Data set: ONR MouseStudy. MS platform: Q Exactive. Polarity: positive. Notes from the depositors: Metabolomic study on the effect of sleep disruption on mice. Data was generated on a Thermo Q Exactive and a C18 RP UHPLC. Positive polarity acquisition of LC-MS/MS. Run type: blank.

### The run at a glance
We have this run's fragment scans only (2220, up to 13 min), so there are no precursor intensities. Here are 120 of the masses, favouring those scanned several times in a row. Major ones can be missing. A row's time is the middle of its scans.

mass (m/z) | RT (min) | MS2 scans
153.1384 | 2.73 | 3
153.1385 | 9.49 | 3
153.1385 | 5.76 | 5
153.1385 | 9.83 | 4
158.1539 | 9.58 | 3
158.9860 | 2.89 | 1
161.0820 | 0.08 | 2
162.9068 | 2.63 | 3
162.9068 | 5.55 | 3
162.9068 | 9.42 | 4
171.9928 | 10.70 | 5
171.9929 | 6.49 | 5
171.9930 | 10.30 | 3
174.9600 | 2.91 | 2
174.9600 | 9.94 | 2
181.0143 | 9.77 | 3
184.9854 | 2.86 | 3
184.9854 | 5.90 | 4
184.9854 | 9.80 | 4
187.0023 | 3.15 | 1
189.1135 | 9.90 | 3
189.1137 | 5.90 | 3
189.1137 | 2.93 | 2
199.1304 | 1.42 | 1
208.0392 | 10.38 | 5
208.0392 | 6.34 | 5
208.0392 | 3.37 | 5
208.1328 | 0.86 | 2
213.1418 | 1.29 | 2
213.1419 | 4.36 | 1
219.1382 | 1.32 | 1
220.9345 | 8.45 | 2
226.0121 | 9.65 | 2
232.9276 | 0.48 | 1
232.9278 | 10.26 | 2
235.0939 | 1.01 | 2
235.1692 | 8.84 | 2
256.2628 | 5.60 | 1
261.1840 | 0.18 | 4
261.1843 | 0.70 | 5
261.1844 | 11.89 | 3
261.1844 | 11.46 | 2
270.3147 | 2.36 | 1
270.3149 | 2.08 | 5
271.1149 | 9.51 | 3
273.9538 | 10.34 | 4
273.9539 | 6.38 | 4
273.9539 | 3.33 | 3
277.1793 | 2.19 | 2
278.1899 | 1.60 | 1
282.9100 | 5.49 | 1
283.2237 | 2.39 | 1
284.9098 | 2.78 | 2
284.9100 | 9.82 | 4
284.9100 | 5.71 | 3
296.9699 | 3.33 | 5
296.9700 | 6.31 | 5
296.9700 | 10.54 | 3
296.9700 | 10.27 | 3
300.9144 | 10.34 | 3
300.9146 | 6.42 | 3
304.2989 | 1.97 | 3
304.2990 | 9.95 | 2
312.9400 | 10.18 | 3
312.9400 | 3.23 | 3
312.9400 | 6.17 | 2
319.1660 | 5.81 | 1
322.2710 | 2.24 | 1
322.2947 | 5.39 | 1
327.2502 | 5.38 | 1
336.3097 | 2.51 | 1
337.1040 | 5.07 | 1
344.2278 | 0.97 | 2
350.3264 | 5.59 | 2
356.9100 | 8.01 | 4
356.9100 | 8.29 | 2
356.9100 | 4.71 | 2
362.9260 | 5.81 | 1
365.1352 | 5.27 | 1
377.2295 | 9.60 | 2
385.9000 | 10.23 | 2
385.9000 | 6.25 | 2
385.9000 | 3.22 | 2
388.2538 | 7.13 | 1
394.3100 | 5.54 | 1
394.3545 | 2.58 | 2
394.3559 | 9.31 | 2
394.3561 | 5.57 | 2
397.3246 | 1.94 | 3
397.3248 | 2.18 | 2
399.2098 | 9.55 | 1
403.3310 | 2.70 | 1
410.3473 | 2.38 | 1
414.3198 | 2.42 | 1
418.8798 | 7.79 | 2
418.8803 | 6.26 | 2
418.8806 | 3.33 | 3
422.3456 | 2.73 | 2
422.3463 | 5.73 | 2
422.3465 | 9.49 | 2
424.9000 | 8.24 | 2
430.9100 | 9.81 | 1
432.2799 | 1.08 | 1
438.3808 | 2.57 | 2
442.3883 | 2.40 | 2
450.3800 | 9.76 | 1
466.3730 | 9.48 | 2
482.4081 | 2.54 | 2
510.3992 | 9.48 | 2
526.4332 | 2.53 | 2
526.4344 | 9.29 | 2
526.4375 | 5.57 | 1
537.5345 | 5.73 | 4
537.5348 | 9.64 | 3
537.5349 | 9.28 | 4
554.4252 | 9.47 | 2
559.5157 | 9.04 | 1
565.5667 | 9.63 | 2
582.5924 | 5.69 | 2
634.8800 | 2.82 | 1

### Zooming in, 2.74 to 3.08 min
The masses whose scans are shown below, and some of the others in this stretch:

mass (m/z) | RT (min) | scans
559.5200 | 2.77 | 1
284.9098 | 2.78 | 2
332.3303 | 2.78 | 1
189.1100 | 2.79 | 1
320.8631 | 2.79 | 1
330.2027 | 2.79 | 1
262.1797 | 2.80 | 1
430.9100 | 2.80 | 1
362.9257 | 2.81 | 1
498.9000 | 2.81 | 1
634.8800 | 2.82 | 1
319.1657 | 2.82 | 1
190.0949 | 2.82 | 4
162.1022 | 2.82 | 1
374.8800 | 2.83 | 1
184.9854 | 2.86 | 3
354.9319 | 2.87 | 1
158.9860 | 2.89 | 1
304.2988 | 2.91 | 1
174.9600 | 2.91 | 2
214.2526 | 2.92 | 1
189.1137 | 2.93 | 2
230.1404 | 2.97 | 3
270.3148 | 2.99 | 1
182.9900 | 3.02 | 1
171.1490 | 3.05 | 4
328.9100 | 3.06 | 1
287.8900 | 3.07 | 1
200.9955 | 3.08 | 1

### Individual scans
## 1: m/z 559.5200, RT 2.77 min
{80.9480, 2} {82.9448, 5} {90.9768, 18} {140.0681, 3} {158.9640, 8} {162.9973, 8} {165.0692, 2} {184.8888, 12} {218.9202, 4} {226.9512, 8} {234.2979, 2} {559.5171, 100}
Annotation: Reads as inorganic or metal-containing ion.

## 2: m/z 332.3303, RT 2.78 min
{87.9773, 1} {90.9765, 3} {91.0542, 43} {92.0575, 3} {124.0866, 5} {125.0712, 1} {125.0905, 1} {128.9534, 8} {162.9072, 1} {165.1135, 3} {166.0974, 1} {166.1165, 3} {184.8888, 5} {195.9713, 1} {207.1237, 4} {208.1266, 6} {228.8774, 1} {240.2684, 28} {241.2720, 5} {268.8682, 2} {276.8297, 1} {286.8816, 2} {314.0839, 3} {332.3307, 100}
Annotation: [M]+ of C23H42N; a weak lead is Benzyl-dimethyl-tetradecylammonium, CCCCCCCCCCCCCC[N+](C)(C)Cc1ccccc1 or something close to it. Class: Benzene and substituted derivatives.
Peak assignments:
  91.0542 = C7H7+
  240.2684 = C16H34N+ (C7H8 lost)
  332.3307 = C23H42N+ precursor

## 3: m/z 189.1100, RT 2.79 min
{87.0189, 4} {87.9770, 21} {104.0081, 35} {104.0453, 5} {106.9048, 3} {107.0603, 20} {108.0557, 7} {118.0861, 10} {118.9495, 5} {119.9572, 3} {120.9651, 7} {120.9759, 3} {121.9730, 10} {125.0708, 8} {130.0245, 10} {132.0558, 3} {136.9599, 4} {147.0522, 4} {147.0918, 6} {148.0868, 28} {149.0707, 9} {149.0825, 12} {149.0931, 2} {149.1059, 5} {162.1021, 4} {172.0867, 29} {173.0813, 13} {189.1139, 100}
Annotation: Formula: undetermined. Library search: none.

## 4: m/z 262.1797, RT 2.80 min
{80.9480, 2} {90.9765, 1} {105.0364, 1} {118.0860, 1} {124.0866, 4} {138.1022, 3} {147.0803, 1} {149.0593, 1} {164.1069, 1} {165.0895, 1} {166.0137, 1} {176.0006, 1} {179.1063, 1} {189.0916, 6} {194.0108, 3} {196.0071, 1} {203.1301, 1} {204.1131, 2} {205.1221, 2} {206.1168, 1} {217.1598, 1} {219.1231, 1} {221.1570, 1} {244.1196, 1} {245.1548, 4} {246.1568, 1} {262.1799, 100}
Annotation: Composition C16H24NO2+; not identified further.
Peak assignments:
  118.0860 = C5H12NO2+
  147.0803 = C10H11O+
  149.0593 = C9H9O2+
  164.1069 = C10H14NO+ (C6H10O lost)
  179.1063 = C11H15O2+ (C5H9N lost)
  189.0916 = C12H13O2+ (C4H11N lost)
  203.1301 = C13H17NO+•
  204.1131 = C13H16O2+•
  205.1221 = C13H17O2+ (C3H7N lost)
  206.1168 = C12H16NO2+ (C4H8 lost)
  217.1598 = C15H21O+ (CH3NO lost)
  245.1548 = C16H21O2+ (NH3 lost)
  262.1799 = C16H24NO2+ precursor

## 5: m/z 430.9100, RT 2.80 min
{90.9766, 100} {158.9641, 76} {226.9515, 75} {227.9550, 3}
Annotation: Reads as salt cluster ion.

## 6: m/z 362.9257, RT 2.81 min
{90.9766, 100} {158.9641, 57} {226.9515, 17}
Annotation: Reads as salt cluster ion.

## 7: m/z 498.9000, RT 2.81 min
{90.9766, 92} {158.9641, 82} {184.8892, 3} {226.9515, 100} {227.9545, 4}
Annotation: Reads as salt cluster ion.

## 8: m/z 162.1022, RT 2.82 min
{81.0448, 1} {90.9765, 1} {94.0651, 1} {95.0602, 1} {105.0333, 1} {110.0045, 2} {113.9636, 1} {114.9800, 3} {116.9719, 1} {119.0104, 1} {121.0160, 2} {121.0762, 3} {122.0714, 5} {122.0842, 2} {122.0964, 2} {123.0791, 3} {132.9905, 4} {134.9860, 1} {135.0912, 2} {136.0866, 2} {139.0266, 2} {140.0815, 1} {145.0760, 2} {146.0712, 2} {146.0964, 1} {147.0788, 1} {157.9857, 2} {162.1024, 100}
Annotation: Ion formula probably C9H12N3+.
Peak assignments:
  81.0448 = C4H5N2+ (C5H7N lost)
  94.0651 = C6H8N+ (C3H4N2 lost)
  95.0602 = C5H7N2+ (C4H5N lost)
  121.0762 = C7H9N2+ (C2H3N lost)
  122.0714 = C6H8N3+ (C3H4 lost)
  122.0842 = C7H10N2+•
  122.0964 = C8H12N+ (CN2 lost)
  123.0791 = C6H9N3+•
  135.0912 = C8H11N2+ (HCN lost)
  136.0866 = C7H10N3+ (C2H2 lost)
  145.0760 = C9H9N2+ (NH3 lost)
  146.0712 = C8H8N3+ (CH4 lost)
  147.0788 = C8H9N3+•
  162.1024 = C9H12N3+ precursor

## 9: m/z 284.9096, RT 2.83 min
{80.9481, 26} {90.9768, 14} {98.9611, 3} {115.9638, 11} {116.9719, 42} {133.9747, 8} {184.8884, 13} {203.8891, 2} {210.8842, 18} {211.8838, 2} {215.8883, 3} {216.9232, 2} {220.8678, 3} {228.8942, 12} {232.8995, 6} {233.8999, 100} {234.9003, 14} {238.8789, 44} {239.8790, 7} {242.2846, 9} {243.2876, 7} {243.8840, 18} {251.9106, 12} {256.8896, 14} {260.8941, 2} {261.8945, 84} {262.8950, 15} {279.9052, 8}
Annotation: Reads as inorganic or metal-containing ion.

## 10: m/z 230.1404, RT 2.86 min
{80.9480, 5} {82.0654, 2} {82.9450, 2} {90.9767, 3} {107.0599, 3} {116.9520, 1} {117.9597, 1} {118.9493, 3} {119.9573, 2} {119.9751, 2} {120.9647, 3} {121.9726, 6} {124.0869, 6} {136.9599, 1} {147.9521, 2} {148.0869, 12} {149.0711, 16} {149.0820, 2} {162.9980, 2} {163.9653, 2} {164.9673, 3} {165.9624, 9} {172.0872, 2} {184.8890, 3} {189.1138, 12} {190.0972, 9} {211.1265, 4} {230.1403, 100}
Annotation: Ion formula probably C12H16N5+.

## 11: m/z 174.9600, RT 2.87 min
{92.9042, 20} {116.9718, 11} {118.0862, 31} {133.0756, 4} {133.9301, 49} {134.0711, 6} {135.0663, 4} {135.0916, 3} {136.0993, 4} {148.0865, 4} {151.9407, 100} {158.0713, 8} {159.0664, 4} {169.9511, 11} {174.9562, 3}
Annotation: Reads as inorganic or metal-containing ion. This scan alone may not settle the call.

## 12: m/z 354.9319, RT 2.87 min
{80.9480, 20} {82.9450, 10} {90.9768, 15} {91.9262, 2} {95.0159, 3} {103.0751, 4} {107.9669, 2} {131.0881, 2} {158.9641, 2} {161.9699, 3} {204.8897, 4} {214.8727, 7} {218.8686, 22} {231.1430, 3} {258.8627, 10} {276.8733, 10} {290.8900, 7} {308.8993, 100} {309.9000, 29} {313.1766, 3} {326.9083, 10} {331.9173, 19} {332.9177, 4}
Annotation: Reads as inorganic or metal-containing ion.

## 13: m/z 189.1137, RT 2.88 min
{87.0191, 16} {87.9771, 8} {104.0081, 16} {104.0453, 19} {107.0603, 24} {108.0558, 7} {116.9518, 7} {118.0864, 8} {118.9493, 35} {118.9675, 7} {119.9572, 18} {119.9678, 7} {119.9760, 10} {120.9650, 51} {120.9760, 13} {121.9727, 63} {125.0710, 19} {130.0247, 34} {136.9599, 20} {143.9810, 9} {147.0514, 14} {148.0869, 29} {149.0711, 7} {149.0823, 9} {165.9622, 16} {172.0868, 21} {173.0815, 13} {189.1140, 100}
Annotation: Composition C10H13N4+; not identified further. May be an in-source fragment. Some main peaks are unassigned, so the spectrum may be mixed.

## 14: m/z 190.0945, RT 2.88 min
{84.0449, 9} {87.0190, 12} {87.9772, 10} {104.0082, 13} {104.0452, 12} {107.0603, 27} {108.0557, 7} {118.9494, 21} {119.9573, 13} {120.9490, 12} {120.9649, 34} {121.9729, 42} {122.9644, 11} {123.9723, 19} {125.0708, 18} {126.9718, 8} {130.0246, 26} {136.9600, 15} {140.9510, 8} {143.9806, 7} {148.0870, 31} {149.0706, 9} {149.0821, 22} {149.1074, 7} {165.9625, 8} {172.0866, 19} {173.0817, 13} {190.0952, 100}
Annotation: Formula: undetermined. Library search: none.

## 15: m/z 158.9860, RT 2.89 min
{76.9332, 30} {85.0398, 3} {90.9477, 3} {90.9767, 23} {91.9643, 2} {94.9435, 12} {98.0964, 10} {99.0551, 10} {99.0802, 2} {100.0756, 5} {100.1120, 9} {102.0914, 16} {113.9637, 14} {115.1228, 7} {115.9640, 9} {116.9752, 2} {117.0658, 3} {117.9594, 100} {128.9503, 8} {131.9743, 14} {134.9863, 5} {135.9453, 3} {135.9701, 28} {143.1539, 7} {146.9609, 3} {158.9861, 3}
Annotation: Reads as inorganic or metal-containing ion.

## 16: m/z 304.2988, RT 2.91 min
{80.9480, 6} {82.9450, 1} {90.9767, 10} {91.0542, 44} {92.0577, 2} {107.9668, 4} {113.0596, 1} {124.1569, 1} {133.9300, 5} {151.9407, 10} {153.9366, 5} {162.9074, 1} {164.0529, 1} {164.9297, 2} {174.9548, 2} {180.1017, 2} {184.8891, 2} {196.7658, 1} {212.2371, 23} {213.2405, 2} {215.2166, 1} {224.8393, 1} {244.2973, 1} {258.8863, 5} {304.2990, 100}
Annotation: [M]+ of C21H38N; a weak lead is Benzododecinium, CCCCCCCCCCCC[N+](C)(C)Cc1ccccc1 or something close to it. This spectrum alone may not be enough to confirm it.
Peak assignments:
  91.0542 = C7H7+
  212.2371 = C14H30N+ (C7H8 lost)
  304.2990 = C21H38N+ precursor

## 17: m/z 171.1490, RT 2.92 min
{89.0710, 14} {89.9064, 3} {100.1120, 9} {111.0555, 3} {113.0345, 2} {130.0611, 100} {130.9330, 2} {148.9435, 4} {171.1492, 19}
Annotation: Likely formula C9H18N2O ([M+H]+, ion C9H19N2O+). Some main peaks are unassigned, so the spectrum may be mixed.

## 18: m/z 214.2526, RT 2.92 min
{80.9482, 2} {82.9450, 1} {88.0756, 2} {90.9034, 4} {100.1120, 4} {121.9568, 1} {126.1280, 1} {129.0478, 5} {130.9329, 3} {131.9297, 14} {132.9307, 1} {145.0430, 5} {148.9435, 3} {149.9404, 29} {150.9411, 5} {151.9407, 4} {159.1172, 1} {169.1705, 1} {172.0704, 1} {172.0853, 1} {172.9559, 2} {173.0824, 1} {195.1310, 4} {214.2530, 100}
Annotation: Ion formula probably C14H32N+.

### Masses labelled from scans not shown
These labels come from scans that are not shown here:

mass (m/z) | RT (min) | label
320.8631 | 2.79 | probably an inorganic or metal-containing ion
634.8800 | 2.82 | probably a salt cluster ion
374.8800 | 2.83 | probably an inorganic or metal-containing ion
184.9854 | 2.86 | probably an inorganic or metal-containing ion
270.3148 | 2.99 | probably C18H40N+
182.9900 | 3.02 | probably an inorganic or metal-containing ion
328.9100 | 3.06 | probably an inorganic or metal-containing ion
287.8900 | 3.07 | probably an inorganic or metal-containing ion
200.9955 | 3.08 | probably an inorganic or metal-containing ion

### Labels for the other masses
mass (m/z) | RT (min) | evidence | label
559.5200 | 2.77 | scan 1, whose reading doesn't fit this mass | no label
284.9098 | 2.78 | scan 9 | probably an inorganic or metal-containing ion
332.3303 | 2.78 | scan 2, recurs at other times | tentatively Benzyl-dimethyl-tetradecylammonium or an isomer, C23H42N [M]+, usually a lab contaminant (perhaps background, or a peak's tail)
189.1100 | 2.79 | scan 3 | no label
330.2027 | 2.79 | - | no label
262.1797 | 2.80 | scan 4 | C16H24NO2+
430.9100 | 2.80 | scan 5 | probably a salt cluster ion
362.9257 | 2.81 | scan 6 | probably a salt cluster ion
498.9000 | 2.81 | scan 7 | probably a salt cluster ion
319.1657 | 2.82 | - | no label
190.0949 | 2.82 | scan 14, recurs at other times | no label (perhaps background, or a peak's tail)
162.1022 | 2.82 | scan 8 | tentatively C9H12N3+
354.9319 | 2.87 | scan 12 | probably an inorganic or metal-containing ion
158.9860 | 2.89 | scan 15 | probably an inorganic or metal-containing ion
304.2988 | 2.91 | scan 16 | tentatively Benzododecinium or an isomer, C21H38N [M]+, usually a lab contaminant
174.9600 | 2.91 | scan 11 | probably an inorganic or metal-containing ion
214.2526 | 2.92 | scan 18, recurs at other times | tentatively C14H32N+ (perhaps background, or a peak's tail)
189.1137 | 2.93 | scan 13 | probably C10H13N4+ (the spectrum may be mixed)
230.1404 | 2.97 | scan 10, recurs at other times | tentatively C12H16N5+ (perhaps background, or a peak's tail)
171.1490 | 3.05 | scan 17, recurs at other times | probably C9H18N2O [M+H]+ (the spectrum may be mixed) (perhaps background, or a peak's tail)